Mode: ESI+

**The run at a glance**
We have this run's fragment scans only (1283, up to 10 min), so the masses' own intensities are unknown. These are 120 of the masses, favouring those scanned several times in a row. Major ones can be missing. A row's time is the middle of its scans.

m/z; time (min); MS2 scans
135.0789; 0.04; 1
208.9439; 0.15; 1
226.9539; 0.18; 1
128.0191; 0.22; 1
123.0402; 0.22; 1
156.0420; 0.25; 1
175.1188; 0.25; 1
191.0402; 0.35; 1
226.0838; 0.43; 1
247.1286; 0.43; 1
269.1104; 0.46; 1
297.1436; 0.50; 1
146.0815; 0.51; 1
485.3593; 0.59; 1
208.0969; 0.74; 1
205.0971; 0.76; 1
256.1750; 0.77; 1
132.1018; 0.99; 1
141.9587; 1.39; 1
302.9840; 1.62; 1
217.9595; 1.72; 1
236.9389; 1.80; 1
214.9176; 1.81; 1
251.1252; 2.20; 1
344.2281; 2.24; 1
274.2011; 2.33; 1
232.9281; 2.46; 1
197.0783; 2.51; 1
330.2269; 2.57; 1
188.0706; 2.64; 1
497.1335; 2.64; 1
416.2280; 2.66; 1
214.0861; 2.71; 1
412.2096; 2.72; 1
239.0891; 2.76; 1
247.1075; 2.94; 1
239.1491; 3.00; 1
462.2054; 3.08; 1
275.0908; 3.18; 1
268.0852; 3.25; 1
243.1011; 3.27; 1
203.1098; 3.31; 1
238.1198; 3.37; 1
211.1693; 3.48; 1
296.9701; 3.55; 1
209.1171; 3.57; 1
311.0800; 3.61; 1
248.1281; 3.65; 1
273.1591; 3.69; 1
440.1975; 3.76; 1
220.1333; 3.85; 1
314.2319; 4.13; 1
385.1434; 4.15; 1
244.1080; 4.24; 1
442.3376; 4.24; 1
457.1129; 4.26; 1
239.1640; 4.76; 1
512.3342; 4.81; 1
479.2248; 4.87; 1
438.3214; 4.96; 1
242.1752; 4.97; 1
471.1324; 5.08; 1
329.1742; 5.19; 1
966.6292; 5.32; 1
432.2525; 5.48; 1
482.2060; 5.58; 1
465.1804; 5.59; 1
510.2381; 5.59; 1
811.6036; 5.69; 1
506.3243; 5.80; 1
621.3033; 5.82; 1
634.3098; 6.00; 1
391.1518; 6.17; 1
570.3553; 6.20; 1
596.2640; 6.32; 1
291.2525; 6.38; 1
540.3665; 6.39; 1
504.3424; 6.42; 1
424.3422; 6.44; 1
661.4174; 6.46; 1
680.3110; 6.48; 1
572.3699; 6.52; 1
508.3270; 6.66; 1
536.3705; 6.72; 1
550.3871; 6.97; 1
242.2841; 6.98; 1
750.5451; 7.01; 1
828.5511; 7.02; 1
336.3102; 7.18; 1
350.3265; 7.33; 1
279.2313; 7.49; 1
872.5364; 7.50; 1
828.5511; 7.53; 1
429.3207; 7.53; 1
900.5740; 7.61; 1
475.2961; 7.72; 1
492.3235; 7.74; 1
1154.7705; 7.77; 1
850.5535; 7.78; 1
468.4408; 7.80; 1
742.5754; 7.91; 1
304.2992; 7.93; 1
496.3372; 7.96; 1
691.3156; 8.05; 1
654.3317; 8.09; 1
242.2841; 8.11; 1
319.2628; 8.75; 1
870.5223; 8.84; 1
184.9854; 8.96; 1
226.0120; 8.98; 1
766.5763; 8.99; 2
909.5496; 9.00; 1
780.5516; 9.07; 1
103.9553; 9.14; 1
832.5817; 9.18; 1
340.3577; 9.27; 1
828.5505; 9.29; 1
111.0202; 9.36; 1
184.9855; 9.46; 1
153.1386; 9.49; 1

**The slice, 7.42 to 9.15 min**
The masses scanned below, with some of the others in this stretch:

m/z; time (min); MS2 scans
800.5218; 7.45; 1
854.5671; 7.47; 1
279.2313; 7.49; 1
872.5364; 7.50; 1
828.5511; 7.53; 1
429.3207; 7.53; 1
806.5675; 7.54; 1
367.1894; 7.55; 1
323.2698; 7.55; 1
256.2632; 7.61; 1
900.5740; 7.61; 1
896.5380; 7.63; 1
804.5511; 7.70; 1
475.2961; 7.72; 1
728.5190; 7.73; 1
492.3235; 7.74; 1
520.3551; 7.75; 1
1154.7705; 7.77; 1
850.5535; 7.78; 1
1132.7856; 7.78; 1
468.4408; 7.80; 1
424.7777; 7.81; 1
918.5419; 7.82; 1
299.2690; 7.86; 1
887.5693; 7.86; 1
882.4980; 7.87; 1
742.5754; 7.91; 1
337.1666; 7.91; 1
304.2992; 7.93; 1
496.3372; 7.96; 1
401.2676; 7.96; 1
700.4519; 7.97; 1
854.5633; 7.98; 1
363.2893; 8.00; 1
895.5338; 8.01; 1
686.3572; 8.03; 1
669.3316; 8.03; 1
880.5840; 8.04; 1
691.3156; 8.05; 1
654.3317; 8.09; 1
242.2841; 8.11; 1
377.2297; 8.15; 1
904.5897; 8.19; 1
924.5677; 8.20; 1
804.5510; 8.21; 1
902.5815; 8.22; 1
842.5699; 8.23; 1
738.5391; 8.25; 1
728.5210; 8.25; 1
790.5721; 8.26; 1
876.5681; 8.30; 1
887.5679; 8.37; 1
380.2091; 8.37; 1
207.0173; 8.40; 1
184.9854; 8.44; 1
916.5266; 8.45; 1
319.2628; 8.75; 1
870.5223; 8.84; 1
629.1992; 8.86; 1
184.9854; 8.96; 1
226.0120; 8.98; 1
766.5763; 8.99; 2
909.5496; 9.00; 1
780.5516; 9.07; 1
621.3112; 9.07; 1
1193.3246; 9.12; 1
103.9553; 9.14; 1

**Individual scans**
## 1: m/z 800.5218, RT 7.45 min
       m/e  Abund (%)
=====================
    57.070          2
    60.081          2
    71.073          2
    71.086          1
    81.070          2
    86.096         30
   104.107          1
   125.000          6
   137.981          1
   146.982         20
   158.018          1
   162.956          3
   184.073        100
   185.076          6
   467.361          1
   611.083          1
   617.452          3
Best ion formula, uncertain: C44H76NNaO8P+. Class: Glycerophospholipids.
Assigned peaks:
  m/z 86.096 C5H12N+
  m/z 146.982 C2H5NaO4P+

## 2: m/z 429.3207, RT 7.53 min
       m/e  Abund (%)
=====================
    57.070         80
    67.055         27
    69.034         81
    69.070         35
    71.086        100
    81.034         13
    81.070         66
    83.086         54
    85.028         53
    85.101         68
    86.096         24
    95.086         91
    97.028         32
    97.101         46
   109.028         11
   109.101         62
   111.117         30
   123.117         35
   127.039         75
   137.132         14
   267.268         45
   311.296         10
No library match. No formula scored well. Neutral losses: C6H10O5 to 267.268. Small ions: 137.132 C10H17+, 127.039 C6H7O3+, 123.117 C9H15+, 111.117 C8H15+, 109.101 C8H13+, 97.101 C7H13+, 97.028 C5H5O2+, 95.086 C7H11+, 86.096 C5H12N+, 85.101 C6H13+, 85.028 C4H5O2+, 83.086 C6H11+, 81.070 C6H9+, 81.034 C5H5O+, 71.086 C5H11+, 69.070 C5H9+, 69.034 C4H5O+, 67.055 C5H7+, 57.070 C4H9+.

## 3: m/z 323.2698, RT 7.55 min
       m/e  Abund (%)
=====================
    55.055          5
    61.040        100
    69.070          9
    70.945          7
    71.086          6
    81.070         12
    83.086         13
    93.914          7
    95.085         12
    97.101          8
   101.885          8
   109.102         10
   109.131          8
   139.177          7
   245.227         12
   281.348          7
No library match. Candidate ion formulas, none certain: C19H35N2O2+ 0.45. Small ions: 97.101 C7H13+, 95.085 C7H11+, 83.086 C6H11+, 81.070 C6H9+, 71.086 C5H11+, 69.070 C5H9+.

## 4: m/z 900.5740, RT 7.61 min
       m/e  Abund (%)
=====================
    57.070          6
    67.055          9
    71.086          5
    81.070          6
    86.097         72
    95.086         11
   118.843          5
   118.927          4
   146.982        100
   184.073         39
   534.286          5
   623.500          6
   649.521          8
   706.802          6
Best ion formula, uncertain: C49H84NNaO10P+. This ion alone may not settle the call.
Assigned peaks:
  m/z 57.070 C4H9+
  m/z 67.055 C5H7+
  m/z 71.086 C5H11+
  m/z 81.070 C6H9+
  m/z 86.097 C5H12N+
  m/z 95.086 C7H11+
  m/z 146.982 C2H5NaO4P+
  m/z 649.521 C43H69O4+

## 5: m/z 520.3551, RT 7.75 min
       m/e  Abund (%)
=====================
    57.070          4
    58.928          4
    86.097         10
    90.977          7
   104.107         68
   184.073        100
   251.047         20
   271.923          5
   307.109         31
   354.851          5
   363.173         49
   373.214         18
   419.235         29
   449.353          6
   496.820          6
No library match. Candidate ion formulas, none certain: C30H51NO4P+ 0.36. Small ions: 104.107 C5H14NO+, 86.097 C5H12N+.

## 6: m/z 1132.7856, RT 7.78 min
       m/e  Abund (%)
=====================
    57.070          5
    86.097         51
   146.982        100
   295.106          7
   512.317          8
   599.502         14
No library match. No formula scored well. Small ions: 86.097 C5H12N+, 57.070 C4H9+.

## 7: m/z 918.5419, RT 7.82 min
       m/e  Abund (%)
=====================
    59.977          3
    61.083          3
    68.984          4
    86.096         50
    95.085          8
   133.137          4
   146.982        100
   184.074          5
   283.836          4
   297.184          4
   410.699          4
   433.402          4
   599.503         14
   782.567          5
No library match. No formula scored well. Small ions: 95.085 C7H11+, 86.096 C5H12N+.

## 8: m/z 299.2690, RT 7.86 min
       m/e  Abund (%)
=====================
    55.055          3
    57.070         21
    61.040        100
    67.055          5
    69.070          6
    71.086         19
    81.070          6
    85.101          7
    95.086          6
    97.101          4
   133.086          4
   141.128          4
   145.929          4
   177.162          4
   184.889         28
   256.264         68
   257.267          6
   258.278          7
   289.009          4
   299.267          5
Ion C17H35N2O2+, likely [M+H]+ of C17H34N2O2; structure open.
Candidates for C17H34N2O2 [M+H]+, with the chance of each:
  N-carbamoylhexadecanamide, CCCCCCCCCCCCCCCC(=O)NC(N)=O, p=27%
  not listed, p=73%
Assigned peaks:
  m/z 57.070 C4H9+
  m/z 67.055 C5H7+
  m/z 69.070 C5H9+
  m/z 71.086 C5H11+
  m/z 81.070 C6H9+
  m/z 85.101 C6H13+
  m/z 95.086 C7H11+
  m/z 256.264 C16H34NO+ loss of HNCO
  m/z 299.267 C17H35N2O2+ (precursor)

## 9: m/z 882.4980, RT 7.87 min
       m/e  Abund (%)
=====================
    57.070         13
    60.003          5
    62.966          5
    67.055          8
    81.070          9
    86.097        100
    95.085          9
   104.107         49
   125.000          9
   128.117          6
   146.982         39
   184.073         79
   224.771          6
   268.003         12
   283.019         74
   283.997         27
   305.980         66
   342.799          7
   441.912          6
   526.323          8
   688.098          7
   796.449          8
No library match. No formula scored well. Small ions: 104.107 C5H14NO+, 95.085 C7H11+, 86.097 C5H12N+, 81.070 C6H9+, 67.055 C5H7+, 57.070 C4H9+.

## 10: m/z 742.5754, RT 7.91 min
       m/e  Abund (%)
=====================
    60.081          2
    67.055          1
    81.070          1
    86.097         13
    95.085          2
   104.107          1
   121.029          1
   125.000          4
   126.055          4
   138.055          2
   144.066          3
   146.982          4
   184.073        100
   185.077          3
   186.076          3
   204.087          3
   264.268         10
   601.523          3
Ion C42H81NO7P+, likely [M+H]+ of C42H80NO7P; structure open. Class: Glycerophospholipids. A better scan would help confirm this.
Assigned peaks:
  m/z 86.097 C5H12N+
  m/z 184.073 C5H15NO4P+
  m/z 264.268 C18H34N+

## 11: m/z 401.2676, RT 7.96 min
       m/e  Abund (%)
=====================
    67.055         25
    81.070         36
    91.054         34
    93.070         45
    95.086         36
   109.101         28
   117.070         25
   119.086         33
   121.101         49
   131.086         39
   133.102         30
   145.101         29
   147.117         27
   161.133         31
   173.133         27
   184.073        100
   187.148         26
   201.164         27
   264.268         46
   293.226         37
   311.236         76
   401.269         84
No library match. No formula scored well. Small ions: 173.133 C13H17+, 161.133 C12H17+, 147.117 C11H15+, 145.101 C11H13+, 133.102 C10H13+, 131.086 C10H11+, 121.101 C9H13+, 119.086 C9H11+, 117.070 C9H9+, 109.101 C8H13+, 95.086 C7H11+, 93.070 C7H9+, 91.054 C7H7+, 81.070 C6H9+, 67.055 C5H7+.

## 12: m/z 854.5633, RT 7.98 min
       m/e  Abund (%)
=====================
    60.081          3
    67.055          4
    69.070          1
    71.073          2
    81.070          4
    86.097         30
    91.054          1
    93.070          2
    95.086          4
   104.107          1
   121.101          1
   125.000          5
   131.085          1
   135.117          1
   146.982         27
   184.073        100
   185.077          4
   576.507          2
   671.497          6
Best ion formula, uncertain: C48H82NNaO8P+. This ion alone may not settle the call.
Assigned peaks:
  m/z 81.070 C6H9+
  m/z 86.097 C5H12N+
  m/z 146.982 C2H5NaO4P+

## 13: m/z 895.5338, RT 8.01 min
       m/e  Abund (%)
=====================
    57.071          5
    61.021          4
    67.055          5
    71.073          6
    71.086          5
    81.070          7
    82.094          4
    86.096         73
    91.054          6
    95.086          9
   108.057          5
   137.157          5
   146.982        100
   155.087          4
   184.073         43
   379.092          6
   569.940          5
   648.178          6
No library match. No formula scored well. Small ions: 95.086 C7H11+, 91.054 C7H7+, 86.096 C5H12N+, 81.070 C6H9+, 71.086 C5H11+, 57.071 C4H9+.

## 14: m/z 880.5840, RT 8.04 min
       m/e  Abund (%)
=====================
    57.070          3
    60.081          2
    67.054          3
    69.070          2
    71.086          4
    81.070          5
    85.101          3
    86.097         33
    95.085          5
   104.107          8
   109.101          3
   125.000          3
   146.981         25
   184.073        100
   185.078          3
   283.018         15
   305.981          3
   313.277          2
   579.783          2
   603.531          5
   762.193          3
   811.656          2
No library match. No formula scored well. Small ions: 104.107 C5H14NO+, 86.097 C5H12N+.

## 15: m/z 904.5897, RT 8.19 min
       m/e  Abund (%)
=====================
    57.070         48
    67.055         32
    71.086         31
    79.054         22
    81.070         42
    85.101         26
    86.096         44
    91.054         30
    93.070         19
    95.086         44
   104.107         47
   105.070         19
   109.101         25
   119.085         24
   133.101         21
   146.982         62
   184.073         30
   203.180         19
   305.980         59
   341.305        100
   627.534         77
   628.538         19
Best ion formula, uncertain: C47H87NO13P+. This ion alone may not settle the call.
Assigned peaks:
  m/z 57.070 C4H9+
  m/z 67.055 C5H7+
  m/z 71.086 C5H11+
  m/z 79.054 C6H7+
  m/z 81.070 C6H9+
  m/z 85.101 C6H13+
  m/z 91.054 C7H7+
  m/z 93.070 C7H9+
  m/z 95.086 C7H11+
  m/z 105.070 C8H9+
  m/z 109.101 C8H13+
  m/z 119.085 C9H11+
  m/z 133.101 C10H13+
  m/z 184.073 C5H15NO4P+
  m/z 203.180 C15H23+
  m/z 341.305 C21H41O3+
  m/z 627.534 C41H71O4+

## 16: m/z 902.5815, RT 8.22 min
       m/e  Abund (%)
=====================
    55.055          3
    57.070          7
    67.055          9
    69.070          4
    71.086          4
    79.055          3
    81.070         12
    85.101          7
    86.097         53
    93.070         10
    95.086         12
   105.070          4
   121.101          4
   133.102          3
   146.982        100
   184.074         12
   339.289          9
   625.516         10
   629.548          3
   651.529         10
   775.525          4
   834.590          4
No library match. No formula scored well. Small ions: 95.086 C7H11+, 93.070 C7H9+, 86.097 C5H12N+, 85.101 C6H13+, 81.070 C6H9+, 67.055 C5H7+, 57.070 C4H9+.

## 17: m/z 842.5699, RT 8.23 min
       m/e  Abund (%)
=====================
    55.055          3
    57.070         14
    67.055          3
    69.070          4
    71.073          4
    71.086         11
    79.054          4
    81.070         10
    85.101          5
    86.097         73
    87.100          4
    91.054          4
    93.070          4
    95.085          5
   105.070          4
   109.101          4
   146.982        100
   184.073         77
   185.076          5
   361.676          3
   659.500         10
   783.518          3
Ion C47H82NNaO8P+, likely [M+Na]+ of C47H82NO8P; structure open. Class: Glycerophospholipids.
Assigned peaks:
  m/z 57.070 C4H9+
  m/z 69.070 C5H9+
  m/z 71.086 C5H11+
  m/z 81.070 C6H9+
  m/z 85.101 C6H13+
  m/z 86.097 C5H12N+
  m/z 95.085 C7H11+
  m/z 146.982 C2H5NaO4P+

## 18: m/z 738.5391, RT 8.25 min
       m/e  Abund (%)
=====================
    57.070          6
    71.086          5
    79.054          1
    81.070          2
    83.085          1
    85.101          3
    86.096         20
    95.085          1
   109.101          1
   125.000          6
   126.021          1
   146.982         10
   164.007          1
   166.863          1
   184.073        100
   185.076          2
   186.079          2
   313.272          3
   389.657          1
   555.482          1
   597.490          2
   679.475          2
Best ion formula, uncertain: C40H78NNaO7P+. Class: Glycerophospholipids.
Assigned peaks:
  m/z 57.070 C4H9+
  m/z 71.086 C5H11+
  m/z 86.096 C5H12N+
  m/z 146.982 C2H5NaO4P+

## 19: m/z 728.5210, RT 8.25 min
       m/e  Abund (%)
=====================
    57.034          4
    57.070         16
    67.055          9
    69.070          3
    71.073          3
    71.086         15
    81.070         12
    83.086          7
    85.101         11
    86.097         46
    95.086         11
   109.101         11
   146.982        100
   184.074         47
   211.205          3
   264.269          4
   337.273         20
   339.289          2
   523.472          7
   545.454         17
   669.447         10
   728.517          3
Best ion formula, uncertain: C38H76NNaO8P+.
Assigned peaks:
  m/z 57.070 C4H9+
  m/z 67.055 C5H7+
  m/z 71.086 C5H11+
  m/z 81.070 C6H9+
  m/z 83.086 C6H11+
  m/z 85.101 C6H13+
  m/z 86.097 C5H12N+
  m/z 95.086 C7H11+
  m/z 109.101 C8H13+
  m/z 146.982 C2H5NaO4P+
  m/z 337.273 C21H37O3+
  m/z 545.454 C33H62NaO4+
  m/z 669.447 C35H67NaO8P+ loss of C3H9N
  m/z 728.517 C38H76NNaO8P+ (precursor)

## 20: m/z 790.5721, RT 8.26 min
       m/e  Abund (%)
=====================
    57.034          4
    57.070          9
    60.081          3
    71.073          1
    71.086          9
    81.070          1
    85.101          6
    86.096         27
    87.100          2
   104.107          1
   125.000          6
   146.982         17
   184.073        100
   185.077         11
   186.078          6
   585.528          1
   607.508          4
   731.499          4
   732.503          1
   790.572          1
Best ion formula, uncertain: C44H82NNaO7P+. Class: Glycerophospholipids.
Assigned peaks:
  m/z 57.070 C4H9+
  m/z 71.086 C5H11+
  m/z 85.101 C6H13+
  m/z 86.096 C5H12N+
  m/z 146.982 C2H5NaO4P+
  m/z 731.499 C41H73NaO7P+ loss of C3H9N
  m/z 790.572 C44H82NNaO7P+ (precursor)

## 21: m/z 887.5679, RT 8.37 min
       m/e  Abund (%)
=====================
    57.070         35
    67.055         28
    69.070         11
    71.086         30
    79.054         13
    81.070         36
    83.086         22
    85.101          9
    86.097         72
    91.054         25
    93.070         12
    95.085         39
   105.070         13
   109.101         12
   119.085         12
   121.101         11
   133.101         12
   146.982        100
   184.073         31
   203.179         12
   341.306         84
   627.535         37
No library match. No formula scored well. Small ions: 133.101 C10H13+, 121.101 C9H13+, 119.085 C9H11+, 109.101 C8H13+, 105.070 C8H9+, 95.085 C7H11+, 93.070 C7H9+, 91.054 C7H7+, 86.097 C5H12N+, 85.101 C6H13+, 83.086 C6H11+, 81.070 C6H9+, 79.054 C6H7+, 71.086 C5H11+, 69.070 C5H9+, 67.055 C5H7+, 57.070 C4H9+.

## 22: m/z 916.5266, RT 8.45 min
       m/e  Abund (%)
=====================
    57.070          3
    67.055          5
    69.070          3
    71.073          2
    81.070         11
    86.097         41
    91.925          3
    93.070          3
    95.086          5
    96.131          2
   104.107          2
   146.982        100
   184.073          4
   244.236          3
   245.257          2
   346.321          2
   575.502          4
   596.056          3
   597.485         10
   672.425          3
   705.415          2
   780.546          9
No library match. No formula scored well. Small ions: 95.086 C7H11+, 86.097 C5H12N+, 81.070 C6H9+, 67.055 C5H7+.

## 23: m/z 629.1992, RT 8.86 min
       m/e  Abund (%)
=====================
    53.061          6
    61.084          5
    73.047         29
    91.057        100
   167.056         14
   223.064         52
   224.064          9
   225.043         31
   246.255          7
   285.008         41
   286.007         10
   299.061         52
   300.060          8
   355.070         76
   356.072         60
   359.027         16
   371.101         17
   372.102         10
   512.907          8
Likely siloxane background ion.

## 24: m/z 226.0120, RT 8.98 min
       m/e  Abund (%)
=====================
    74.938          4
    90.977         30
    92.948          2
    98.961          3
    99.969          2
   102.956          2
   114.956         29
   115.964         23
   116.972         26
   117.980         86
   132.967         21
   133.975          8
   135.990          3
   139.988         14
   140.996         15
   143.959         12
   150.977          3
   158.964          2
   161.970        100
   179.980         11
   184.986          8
Likely inorganic or metal-containing ion.

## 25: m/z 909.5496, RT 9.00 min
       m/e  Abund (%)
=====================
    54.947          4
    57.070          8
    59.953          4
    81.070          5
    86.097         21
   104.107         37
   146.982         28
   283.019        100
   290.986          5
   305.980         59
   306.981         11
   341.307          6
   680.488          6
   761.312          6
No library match. No formula scored well. Small ions: 104.107 C5H14NO+, 86.097 C5H12N+, 81.070 C6H9+, 57.070 C4H9+.

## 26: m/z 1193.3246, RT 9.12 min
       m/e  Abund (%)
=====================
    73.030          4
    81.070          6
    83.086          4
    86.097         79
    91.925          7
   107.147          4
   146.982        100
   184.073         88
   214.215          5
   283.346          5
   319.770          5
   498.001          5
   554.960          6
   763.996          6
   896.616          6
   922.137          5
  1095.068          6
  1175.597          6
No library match. No formula scored well. Small ions: 86.097 C5H12N+, 81.070 C6H9+.

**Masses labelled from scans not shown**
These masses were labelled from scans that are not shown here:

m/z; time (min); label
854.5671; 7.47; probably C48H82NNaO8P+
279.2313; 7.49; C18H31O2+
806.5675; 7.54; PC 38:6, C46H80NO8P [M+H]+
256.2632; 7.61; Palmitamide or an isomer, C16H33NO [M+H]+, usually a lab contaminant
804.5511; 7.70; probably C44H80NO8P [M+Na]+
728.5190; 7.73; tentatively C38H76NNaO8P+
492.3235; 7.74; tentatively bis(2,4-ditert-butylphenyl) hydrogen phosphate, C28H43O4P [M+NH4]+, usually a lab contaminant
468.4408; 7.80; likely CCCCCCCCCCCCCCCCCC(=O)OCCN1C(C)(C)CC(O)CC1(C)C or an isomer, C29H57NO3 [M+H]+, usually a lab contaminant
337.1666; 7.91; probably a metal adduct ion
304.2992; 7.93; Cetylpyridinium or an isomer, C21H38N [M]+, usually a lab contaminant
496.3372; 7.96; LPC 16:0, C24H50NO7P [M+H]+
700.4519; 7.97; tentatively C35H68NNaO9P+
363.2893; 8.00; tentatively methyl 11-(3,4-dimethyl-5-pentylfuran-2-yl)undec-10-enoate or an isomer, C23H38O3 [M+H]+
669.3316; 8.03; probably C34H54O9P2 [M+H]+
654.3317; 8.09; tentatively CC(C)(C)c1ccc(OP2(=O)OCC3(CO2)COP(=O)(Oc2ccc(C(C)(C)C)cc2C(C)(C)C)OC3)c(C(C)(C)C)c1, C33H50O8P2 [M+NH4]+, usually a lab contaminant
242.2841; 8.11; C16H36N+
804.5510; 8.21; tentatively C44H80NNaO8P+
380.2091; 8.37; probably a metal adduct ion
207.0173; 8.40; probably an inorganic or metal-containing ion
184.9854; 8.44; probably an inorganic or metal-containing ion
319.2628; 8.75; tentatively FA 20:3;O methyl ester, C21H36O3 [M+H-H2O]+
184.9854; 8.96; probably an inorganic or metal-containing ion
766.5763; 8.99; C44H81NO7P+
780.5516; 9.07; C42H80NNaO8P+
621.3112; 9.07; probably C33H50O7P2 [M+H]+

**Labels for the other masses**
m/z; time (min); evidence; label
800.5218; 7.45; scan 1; tentatively C44H76NNaO8P+
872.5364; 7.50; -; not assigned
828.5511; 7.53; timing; probably [M+Na]+ of the molecule that gives 806.5675 (PC 38:6)
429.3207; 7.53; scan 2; not assigned
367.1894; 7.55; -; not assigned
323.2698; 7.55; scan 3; not assigned
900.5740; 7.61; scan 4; tentatively C49H84NNaO10P+
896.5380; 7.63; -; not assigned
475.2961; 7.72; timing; probably [M+H]+ of the molecule that gives 492.3235 (C28H43O4P), usually a lab contaminant
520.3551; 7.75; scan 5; not assigned
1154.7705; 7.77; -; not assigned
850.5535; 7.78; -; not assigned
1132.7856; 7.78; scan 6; not assigned
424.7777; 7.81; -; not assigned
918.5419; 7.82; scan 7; not assigned
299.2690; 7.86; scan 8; probably C17H34N2O2 [M+H]+
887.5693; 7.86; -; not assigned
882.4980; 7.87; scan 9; not assigned
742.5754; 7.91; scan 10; probably C42H80NO7P [M+H]+
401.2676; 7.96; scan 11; not assigned
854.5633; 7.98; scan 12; tentatively C48H82NNaO8P+
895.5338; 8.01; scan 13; not assigned
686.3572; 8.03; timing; probably [M+NH4]+ of the molecule that gives 669.3316 (C34H54O9P2)
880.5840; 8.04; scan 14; not assigned
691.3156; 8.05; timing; probably [M+Na]+ of the molecule that gives 669.3316 (C34H54O9P2)
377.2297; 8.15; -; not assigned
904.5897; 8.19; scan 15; tentatively C47H87NO13P+
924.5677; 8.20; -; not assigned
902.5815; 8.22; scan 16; not assigned
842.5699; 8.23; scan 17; probably C47H82NO8P [M+Na]+
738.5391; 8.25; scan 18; tentatively C40H78NNaO7P+
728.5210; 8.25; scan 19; tentatively C38H76NNaO8P+
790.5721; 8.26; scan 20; tentatively C44H82NNaO7P+
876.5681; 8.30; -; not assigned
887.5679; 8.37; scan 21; not assigned
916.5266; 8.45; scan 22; not assigned
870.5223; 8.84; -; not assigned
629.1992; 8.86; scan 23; probably a siloxane background ion
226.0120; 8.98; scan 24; probably an inorganic or metal-containing ion
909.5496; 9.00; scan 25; not assigned
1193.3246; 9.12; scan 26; not assigned
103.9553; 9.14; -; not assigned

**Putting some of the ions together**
- At 7.54 min, 2 masses probably come from one molecule, PC 38:6 (C46H80NO8P): 806.5675 [M+H]+ and 828.5511 [M+Na]+.
- At 7.74 min, 2 masses probably come from one molecule, tentatively bis(2,4-ditert-butylphenyl) hydrogen phosphate (C28H43O4P), usually a lab contaminant: 492.3235 [M+NH4]+ and 475.2961 [M+H]+.
- At 8.03 min, 3 masses probably come from one molecule, C34H54O9P2: 669.3316 [M+H]+, 691.3156 [M+Na]+ and 686.3572 [M+NH4]+.